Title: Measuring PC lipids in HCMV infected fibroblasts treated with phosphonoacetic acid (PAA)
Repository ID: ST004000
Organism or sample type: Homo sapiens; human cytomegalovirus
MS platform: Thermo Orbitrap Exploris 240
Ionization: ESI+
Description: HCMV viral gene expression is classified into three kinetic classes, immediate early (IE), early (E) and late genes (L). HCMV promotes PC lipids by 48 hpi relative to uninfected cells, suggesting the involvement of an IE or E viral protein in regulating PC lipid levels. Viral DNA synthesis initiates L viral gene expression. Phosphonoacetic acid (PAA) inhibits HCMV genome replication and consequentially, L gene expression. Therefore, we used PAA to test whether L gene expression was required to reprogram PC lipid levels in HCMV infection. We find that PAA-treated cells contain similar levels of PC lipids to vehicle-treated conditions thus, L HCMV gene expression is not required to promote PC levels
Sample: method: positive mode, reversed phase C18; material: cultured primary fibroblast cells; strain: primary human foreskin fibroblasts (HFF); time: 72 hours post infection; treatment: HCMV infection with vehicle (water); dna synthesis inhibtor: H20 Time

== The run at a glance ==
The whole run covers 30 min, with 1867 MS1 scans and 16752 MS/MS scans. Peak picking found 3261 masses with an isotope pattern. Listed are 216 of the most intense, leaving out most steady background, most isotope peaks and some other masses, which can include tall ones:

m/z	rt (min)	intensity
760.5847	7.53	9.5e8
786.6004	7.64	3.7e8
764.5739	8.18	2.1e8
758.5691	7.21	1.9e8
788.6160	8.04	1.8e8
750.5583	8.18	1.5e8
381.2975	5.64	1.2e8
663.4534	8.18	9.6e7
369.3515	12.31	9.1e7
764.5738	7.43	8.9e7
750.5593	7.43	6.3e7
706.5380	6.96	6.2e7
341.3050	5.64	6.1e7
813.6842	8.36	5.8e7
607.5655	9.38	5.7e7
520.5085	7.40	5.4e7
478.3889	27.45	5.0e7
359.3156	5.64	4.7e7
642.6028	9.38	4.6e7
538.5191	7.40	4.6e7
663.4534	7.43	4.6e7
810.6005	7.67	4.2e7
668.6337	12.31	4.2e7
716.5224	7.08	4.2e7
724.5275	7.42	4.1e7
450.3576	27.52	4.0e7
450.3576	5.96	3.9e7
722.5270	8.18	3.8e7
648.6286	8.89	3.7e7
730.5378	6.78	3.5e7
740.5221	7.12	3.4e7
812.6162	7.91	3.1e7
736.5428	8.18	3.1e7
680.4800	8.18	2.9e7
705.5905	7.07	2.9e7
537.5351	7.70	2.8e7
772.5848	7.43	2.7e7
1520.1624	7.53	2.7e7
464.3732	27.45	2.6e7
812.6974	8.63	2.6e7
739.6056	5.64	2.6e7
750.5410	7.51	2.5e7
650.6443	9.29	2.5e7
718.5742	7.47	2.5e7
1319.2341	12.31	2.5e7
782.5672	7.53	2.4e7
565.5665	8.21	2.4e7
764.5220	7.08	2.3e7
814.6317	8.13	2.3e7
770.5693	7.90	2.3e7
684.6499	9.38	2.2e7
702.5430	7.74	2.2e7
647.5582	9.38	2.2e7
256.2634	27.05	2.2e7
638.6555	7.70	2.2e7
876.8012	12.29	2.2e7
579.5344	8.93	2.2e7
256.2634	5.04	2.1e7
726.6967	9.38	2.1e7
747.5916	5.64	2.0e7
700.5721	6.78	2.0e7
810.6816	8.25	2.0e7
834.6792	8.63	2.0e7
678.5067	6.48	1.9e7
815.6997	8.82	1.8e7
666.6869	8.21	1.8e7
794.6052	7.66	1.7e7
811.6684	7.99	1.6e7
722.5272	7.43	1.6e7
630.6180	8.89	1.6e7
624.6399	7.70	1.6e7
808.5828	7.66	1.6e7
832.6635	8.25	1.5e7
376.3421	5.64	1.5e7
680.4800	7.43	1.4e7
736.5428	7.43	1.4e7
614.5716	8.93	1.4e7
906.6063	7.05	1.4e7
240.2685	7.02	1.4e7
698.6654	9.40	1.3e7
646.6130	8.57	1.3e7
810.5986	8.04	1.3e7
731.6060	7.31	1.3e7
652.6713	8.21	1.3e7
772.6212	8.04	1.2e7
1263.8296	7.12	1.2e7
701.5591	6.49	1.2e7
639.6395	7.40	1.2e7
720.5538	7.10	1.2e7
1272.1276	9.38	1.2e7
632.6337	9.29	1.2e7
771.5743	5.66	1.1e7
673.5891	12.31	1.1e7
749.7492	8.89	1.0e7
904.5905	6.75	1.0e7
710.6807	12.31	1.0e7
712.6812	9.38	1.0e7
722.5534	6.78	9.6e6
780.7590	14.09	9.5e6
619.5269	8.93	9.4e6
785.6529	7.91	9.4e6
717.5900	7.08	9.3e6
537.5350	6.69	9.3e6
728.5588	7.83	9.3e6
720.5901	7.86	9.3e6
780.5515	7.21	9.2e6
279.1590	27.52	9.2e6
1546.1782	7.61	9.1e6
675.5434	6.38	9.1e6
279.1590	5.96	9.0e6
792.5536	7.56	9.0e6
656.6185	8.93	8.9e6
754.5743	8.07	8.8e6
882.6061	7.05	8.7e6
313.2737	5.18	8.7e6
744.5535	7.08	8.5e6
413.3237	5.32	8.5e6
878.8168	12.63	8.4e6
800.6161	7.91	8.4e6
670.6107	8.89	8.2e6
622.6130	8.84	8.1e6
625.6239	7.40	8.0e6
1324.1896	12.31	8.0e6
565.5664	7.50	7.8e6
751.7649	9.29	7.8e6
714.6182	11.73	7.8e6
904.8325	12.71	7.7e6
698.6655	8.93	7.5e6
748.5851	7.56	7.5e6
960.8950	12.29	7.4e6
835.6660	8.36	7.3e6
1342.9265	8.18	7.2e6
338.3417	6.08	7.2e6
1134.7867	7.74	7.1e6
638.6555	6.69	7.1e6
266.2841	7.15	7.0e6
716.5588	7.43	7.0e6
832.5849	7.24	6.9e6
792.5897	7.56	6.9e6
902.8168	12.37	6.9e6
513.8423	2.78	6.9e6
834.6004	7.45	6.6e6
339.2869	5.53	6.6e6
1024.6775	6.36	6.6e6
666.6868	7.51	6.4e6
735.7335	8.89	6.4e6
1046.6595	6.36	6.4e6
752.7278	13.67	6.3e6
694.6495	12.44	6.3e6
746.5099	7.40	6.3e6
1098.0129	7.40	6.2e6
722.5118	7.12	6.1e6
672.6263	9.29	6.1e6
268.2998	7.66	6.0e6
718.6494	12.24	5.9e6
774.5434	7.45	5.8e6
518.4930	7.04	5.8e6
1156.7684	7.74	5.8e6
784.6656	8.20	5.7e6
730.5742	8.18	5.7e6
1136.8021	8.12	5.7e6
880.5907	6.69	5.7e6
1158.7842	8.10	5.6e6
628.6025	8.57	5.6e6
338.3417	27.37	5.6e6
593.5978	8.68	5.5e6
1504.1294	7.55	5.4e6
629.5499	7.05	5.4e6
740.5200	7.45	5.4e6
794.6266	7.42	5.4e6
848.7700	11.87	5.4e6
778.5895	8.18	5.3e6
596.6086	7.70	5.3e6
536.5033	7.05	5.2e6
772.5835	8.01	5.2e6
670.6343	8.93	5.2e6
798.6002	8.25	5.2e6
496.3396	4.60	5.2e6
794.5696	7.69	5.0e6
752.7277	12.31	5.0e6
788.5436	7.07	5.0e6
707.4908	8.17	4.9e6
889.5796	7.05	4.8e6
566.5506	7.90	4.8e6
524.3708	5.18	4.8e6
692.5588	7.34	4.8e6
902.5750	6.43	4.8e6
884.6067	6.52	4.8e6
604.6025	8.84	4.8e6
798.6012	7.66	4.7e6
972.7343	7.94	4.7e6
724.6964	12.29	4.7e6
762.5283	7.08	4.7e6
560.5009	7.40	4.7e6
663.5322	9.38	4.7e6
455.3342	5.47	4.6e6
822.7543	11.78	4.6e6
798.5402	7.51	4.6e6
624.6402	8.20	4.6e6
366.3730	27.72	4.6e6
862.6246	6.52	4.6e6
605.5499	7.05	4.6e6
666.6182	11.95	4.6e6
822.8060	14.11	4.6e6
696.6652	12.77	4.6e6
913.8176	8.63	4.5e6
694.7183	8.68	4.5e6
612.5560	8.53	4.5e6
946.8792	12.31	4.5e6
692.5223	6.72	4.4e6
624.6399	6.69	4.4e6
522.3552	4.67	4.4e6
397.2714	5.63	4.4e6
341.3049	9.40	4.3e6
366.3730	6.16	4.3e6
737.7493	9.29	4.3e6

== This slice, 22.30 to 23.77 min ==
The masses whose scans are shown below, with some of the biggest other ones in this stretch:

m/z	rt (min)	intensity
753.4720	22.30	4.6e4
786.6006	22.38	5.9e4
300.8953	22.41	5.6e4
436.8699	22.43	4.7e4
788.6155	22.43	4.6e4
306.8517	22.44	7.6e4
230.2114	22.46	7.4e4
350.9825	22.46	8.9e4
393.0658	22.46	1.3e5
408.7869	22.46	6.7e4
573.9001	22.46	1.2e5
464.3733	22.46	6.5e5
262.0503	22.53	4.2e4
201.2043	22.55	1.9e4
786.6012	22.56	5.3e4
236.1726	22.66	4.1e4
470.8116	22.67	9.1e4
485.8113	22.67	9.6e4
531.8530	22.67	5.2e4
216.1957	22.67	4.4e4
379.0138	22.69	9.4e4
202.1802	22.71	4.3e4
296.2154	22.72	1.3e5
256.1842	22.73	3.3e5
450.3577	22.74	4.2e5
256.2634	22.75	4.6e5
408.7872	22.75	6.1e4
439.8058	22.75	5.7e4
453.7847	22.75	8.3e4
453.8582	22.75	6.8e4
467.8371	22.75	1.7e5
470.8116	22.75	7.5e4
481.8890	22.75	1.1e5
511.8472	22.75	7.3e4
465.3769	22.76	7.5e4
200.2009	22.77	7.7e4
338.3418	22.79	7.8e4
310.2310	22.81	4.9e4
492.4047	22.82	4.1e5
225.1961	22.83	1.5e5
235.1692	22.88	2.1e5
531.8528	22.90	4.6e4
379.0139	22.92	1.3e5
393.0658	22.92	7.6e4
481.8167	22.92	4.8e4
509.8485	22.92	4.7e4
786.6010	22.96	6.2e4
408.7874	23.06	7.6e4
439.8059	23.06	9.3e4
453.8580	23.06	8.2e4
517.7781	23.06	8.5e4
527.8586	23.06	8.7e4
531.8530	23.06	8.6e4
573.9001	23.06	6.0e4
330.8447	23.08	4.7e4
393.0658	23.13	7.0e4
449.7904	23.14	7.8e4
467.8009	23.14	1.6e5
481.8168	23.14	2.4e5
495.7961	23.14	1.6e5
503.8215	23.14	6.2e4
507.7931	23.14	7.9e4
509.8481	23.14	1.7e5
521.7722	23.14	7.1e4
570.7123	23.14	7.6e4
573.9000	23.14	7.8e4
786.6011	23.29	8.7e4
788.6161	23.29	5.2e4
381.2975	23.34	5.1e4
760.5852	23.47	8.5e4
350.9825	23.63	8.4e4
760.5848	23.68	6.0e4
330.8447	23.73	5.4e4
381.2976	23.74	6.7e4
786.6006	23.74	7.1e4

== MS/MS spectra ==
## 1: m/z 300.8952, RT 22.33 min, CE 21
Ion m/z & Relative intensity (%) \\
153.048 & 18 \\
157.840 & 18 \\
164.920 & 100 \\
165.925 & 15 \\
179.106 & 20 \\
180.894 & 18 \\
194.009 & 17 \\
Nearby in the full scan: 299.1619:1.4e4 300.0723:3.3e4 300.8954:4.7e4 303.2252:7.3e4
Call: Reads as inorganic or metal-containing ion. Confidence 0.65.

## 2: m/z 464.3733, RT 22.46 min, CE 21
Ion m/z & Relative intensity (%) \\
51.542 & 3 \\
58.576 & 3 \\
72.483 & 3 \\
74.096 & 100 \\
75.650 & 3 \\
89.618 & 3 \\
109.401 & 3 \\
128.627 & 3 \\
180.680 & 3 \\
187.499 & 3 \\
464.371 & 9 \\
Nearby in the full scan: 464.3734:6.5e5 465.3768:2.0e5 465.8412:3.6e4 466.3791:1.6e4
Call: Best ion formula, uncertain: C28H50NO4+. This scan alone may not settle the call. Confidence 0.79.
Peak formulas, by exact mass:
  464.371: precursor
  74.096: C4H12N+

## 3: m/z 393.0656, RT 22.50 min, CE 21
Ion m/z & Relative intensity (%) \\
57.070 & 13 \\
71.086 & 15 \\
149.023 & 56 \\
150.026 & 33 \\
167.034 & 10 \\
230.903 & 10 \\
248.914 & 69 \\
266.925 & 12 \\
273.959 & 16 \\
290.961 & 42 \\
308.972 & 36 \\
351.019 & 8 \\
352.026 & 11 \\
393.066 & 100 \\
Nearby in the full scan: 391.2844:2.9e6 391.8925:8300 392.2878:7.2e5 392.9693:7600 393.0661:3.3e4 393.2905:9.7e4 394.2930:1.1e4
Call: No confident match or formula. The spectrum may be mixed.

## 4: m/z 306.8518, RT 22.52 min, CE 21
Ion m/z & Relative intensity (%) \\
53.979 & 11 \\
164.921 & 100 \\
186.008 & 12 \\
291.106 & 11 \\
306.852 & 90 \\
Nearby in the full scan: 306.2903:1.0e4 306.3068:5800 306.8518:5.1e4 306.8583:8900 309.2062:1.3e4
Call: Reads as inorganic or metal-containing ion. Confidence 0.65.

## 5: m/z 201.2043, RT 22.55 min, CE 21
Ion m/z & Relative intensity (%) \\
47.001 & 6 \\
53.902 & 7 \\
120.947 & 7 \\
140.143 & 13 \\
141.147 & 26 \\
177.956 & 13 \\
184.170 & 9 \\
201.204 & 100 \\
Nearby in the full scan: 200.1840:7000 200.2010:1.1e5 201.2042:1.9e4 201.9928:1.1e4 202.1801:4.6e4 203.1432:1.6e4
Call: Composition C12H26NO+; not identified further. The selected precursor is its M+1 isotope peak.

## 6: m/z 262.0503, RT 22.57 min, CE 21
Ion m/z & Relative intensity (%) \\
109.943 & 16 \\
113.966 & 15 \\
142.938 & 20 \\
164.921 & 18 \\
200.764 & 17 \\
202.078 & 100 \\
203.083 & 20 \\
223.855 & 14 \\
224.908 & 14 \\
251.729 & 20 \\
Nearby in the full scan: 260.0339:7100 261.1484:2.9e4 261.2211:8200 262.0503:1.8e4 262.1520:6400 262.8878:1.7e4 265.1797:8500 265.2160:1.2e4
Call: Reads as inorganic or metal-containing ion. Confidence 0.65.

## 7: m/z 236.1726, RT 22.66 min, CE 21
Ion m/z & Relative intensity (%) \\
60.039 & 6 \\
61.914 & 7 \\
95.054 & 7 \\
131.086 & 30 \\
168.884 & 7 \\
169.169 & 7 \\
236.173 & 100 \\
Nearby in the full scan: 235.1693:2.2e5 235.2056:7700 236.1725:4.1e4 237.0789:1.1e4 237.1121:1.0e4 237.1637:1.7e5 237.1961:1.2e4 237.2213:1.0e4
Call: Best ion formula, uncertain: C15H23O2+. The selected precursor is its M+1 isotope peak.

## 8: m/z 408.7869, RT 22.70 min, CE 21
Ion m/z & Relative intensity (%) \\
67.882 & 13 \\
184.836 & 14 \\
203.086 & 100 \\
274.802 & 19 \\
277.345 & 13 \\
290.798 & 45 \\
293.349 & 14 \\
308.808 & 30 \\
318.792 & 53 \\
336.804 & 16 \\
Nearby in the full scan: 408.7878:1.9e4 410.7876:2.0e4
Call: Reads as inorganic or metal-containing ion. Confidence 0.80.

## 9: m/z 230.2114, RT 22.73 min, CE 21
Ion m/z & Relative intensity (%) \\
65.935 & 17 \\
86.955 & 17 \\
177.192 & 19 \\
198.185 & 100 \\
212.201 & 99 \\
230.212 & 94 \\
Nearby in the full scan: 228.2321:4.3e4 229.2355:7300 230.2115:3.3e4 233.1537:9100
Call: Composition C13H28NO2+; not identified further. Confidence 0.96.
Peak formulas, by exact mass:
  230.212: precursor
  212.201: C13H26NO+ loss of H2O
  198.185: C12H24NO+ loss of CH4O

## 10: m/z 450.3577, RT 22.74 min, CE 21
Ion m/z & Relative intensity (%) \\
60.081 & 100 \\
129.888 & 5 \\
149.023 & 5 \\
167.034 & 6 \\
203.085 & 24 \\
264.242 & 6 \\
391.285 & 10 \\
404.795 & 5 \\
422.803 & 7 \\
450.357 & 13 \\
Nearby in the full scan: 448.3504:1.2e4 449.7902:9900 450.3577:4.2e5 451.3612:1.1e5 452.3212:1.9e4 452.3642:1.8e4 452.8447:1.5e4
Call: Composition C27H48NO4+; not identified further. Confidence 0.97.
Peak formulas, by exact mass:
  450.357: precursor
  391.285: C24H39O4+ loss of C3H9N
  167.034: C8H7O4+
  149.023: C8H5O3+
  60.081: C3H10N+

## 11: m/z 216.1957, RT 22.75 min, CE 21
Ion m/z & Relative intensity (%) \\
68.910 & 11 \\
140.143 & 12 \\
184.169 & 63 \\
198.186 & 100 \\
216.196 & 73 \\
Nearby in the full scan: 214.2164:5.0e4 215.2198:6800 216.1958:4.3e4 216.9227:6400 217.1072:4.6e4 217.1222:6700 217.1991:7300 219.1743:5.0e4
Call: Composition C12H26NO2+; not identified further. Confidence 0.99.
Peak formulas, by exact mass:
  216.196: precursor
  198.186: C12H24NO+ loss of H2O
  184.169: C11H22NO+ loss of CH4O
  140.143: C9H18N+ loss of C3H8O2

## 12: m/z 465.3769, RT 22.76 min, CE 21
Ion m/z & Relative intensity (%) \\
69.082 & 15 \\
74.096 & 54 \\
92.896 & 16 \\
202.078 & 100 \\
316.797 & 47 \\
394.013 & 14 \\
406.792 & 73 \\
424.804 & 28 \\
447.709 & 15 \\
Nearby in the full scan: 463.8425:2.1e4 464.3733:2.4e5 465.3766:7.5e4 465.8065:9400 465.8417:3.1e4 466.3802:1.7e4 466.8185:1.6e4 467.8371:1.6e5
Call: Best ion formula, uncertain: C28H50NO4+. The selected precursor is its M+1 isotope peak.

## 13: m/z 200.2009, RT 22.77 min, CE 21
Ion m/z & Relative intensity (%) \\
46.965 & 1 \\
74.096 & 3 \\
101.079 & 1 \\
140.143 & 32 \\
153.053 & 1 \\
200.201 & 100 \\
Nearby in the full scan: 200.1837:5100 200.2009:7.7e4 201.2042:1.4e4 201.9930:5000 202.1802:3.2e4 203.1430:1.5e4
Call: Composition C12H26NO+; not identified further. Confidence 0.98.
Peak formulas, by exact mass:
  200.201: precursor
  140.143: C9H18N+ loss of C3H8O
  74.096: C4H12N+

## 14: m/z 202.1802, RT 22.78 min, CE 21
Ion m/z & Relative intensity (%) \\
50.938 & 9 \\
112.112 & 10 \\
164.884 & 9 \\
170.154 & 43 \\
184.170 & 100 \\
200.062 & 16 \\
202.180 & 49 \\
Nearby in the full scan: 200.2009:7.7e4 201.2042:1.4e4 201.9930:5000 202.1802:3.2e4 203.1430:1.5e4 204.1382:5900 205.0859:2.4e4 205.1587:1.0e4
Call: Likely formula C11H23NO2 ([M+H]+, ion C11H24NO2+). Confidence 0.97.
Peak formulas, by exact mass:
  202.180: precursor
  184.170: C11H22NO+ loss of H2O
  170.154: C10H20NO+ loss of CH4O
  112.112: C7H14N+ loss of C4H10O2
Possible structures for C11H23NO2 [M+H]+ (probability):
  11-aminoundecanoicacid, NCCCCCCCCCCC(=O)O, p=0.11
  not listed, p=0.89

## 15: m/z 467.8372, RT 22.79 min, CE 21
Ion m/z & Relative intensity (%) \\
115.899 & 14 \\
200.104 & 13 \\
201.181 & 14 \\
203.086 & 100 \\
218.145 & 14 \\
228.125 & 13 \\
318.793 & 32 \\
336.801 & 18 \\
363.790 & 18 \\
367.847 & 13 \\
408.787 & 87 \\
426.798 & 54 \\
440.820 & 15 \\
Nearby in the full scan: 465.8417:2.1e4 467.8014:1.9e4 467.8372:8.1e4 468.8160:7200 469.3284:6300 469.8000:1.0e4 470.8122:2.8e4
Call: Reads as inorganic or metal-containing ion. Confidence 0.80.

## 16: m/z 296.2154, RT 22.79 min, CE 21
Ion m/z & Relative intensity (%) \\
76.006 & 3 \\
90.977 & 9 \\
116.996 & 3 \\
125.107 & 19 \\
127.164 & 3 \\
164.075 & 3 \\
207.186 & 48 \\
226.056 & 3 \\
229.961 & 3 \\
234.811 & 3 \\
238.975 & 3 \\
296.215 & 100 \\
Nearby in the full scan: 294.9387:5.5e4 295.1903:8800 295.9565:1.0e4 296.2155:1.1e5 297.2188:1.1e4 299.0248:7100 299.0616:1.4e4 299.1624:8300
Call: Tentative formulas, best first: C16H30N3S+, score 0.42.

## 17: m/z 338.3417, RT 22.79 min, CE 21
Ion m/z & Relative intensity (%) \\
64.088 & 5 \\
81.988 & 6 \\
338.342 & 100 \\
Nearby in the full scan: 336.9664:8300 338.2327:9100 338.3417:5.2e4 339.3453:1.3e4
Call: Best ion formula, uncertain: C22H44NO+. This scan alone may not settle the call.

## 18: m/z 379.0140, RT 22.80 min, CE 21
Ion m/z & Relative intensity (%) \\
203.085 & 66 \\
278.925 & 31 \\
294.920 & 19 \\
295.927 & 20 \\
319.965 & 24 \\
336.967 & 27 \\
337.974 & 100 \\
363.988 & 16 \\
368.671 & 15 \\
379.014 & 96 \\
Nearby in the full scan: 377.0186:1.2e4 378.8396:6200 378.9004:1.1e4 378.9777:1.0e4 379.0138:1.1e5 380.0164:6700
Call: Reads as inorganic or metal-containing ion. Confidence 0.80.

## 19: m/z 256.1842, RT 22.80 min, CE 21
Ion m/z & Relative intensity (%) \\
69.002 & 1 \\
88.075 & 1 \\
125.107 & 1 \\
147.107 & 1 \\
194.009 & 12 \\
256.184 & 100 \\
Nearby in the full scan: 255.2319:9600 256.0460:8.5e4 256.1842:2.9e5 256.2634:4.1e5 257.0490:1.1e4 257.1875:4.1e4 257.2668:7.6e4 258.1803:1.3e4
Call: No annotation. The spectrum may be mixed.

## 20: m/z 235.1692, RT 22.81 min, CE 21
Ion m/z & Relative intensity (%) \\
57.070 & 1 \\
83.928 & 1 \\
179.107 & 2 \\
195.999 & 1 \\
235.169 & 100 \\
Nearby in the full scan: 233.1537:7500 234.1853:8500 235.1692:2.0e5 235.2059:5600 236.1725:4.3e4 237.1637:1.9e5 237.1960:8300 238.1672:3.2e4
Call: Likely formula C15H22O2 ([M+H]+, ion C15H23O2+). Confidence 0.72.
Peak formulas, by exact mass:
  235.169: precursor
  179.107: C11H15O2+ loss of C4H8
  57.070: C4H9+
Possible structures for C15H22O2 [M+H]+ (probability):
  3,5-Di-tert-butylsalicylaldehyde, CC(C)(C)c1cc(C=O)c(O)c(C(C)(C)C)c1, p=0.26
  3,5-Ditert-butyl-4-hydroxybenzaldehyde, CC(C)(C)c1cc(C=O)cc(C(C)(C)C)c1O, p=0.14
  butan-2-yl 4-tert-butylbenzoate, CCC(C)OC(=O)c1ccc(C(C)(C)C)cc1, p=0.06
  not listed, p=0.54

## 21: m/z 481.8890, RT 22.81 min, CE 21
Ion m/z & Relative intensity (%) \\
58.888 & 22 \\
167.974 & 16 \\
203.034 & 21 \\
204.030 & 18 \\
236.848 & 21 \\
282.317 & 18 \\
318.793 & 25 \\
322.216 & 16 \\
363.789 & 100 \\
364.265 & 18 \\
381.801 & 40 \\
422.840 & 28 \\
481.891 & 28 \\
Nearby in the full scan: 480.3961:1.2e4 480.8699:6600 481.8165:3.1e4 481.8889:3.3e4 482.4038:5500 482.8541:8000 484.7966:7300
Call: Reads as inorganic or metal-containing ion. Confidence 0.65. The spectrum may be mixed.

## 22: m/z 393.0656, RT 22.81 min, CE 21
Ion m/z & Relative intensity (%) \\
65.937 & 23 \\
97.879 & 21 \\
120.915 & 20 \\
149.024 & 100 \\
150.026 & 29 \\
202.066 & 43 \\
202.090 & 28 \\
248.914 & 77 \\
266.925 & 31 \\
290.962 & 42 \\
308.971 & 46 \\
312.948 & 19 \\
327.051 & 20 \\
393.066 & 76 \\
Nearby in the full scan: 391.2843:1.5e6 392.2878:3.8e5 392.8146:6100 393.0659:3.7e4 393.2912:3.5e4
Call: Reads as inorganic or metal-containing ion. Confidence 0.65. The spectrum may be mixed.

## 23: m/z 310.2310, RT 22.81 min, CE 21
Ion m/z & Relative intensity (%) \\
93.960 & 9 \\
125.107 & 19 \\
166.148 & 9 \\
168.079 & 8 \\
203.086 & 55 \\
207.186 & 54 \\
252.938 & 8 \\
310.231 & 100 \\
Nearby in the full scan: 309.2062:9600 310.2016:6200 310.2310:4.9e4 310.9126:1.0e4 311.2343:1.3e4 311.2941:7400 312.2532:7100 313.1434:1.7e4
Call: Best ion formula, uncertain: C17H32N3S+. This scan alone may not settle the call.

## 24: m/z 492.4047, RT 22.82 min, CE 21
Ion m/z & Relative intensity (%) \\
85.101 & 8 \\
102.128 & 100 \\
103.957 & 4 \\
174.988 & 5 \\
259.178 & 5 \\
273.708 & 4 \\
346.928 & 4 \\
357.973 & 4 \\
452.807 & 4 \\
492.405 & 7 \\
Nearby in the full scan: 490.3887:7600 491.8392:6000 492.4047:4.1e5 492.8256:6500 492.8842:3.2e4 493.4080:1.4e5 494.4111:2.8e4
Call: [M+H]+ of C30H53NO4; a weak lead is CCCCCCNC(=O)CCC(C)C1CCC2C3C(O)CC4CC(O)CCC4(C)C3CC(O)C12C or something close to it. This scan alone may not settle the call. Confidence 0.57.
Peak formulas, by exact mass:
  492.405: precursor
  102.128: C6H16N+
  85.101: C6H13+
Possible structures for C30H53NO4 [M+H]+ (probability):
  CCCCCCNC(=O)CCC(C)C1CCC2C3C(O)CC4CC(O)CCC4(C)C3CC(O)C12C, p=0.30
  CCCCCCNC(=O)CCC(C)C1CCC2C3C(O)C(O)C4CC(O)CCC4(C)C3CCC12C (in silico), p=0.03
  not listed, p=0.67

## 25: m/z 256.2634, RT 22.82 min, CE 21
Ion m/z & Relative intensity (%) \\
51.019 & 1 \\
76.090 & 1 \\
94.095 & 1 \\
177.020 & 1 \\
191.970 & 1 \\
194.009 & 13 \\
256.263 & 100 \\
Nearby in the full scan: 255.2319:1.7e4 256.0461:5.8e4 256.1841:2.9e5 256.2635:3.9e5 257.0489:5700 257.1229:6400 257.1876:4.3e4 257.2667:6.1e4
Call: Best ion formula, uncertain: C16H34NO+. Another ion of the same compound would help confirm this.

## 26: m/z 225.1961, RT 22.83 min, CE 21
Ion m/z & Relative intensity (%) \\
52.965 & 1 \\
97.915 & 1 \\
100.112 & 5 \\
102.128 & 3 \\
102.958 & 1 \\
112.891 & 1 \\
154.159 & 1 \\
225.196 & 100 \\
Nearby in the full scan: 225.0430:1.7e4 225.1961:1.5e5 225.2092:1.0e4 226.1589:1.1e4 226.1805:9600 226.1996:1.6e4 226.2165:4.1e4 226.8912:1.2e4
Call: [M+H]+ of C13H24N2O; best candidate, uncertain: Dicyclohexylurea, O=C(NC1CCCCC1)NC1CCCCC1. Confidence 0.52.
Peak formulas, by exact mass:
  225.196: precursor
  154.159: C10H20N+ loss of C3H5NO
  102.128: C6H16N+
  100.112: C6H14N+
Possible structures for C13H24N2O [M+H]+ (probability):
  Dicyclohexylurea, O=C(NC1CCCCC1)NC1CCCCC1, p=0.52
  not listed, p=0.48

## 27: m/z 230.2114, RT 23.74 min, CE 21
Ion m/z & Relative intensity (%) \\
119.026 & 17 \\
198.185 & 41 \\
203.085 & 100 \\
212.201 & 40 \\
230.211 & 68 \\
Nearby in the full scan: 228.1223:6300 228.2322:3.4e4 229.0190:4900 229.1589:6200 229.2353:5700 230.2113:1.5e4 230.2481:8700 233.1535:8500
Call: Best ion formula, uncertain: C13H28NO2+.

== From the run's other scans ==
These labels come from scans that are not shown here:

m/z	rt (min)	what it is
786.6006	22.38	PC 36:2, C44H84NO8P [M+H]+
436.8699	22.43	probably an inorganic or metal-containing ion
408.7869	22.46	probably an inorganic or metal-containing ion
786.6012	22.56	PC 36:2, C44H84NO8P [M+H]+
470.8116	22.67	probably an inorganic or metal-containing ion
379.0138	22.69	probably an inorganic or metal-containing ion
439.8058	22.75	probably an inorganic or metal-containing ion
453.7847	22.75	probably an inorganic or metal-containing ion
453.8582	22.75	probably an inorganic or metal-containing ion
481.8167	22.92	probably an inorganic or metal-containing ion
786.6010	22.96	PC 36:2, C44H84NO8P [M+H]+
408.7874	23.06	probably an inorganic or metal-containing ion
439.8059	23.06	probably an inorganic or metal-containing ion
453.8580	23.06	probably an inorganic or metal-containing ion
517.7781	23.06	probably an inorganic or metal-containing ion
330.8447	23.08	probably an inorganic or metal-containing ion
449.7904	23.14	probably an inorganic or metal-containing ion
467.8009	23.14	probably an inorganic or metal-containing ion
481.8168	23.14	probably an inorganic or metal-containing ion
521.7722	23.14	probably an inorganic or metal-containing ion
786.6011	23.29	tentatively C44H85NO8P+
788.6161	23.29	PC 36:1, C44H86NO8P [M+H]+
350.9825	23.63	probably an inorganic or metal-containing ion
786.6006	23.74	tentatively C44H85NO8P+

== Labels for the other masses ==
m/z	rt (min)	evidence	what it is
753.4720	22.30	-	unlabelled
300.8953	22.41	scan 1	probably an inorganic or metal-containing ion
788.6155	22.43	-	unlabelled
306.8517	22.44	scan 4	probably an inorganic or metal-containing ion
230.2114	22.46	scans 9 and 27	C13H28NO2+
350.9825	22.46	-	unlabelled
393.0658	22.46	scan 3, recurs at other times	unlabelled (perhaps background, or a peak's tail)
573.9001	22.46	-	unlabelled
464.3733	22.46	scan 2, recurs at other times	tentatively C28H50NO4+ (perhaps background, or a peak's tail)
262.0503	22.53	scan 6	probably an inorganic or metal-containing ion
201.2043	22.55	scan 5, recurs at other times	perhaps an isotope peak of C12H26NO+ (perhaps background, or a peak's tail)
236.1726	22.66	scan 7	perhaps an isotope peak of C15H23O2+
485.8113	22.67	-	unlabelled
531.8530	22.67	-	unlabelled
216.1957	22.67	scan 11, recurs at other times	C12H26NO2+ (perhaps background, or a peak's tail)
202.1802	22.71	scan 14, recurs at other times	probably C11H23NO2 [M+H]+ (perhaps background, or a peak's tail)
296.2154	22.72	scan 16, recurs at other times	unlabelled (perhaps background, or a peak's tail)
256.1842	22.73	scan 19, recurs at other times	unlabelled (perhaps background, or a peak's tail)
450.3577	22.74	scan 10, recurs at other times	C27H48NO4+ (perhaps background, or a peak's tail)
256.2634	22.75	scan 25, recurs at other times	tentatively C16H34NO+ (perhaps background, or a peak's tail)
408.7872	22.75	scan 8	probably an inorganic or metal-containing ion
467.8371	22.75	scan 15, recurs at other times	probably an inorganic or metal-containing ion (perhaps background, or a peak's tail)
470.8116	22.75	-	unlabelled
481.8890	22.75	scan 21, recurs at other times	probably an inorganic or metal-containing ion (perhaps background, or a peak's tail)
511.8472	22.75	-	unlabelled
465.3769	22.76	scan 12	perhaps an isotope peak of C28H50NO4+
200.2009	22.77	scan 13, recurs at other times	C12H26NO+ (perhaps background, or a peak's tail)
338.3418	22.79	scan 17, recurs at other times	tentatively C22H44NO+ (perhaps background, or a peak's tail)
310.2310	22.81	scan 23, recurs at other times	tentatively C17H32N3S+ (perhaps background, or a peak's tail)
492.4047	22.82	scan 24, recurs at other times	tentatively CCCCCCNC(=O)CCC(C)C1CCC2C3C(O)CC4CC(O)CCC4(C)C3CC(O)C12C or an isomer, C30H53NO4 [M+H]+ (perhaps background, or a peak's tail)
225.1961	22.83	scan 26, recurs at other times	tentatively Dicyclohexylurea, C13H24N2O [M+H]+, usually a lab contaminant (perhaps background, or a peak's tail)
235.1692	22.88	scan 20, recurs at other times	probably C15H22O2 [M+H]+ (perhaps background, or a peak's tail)
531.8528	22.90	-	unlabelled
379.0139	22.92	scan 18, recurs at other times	probably an inorganic or metal-containing ion (perhaps background, or a peak's tail)
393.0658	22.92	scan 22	probably an inorganic or metal-containing ion
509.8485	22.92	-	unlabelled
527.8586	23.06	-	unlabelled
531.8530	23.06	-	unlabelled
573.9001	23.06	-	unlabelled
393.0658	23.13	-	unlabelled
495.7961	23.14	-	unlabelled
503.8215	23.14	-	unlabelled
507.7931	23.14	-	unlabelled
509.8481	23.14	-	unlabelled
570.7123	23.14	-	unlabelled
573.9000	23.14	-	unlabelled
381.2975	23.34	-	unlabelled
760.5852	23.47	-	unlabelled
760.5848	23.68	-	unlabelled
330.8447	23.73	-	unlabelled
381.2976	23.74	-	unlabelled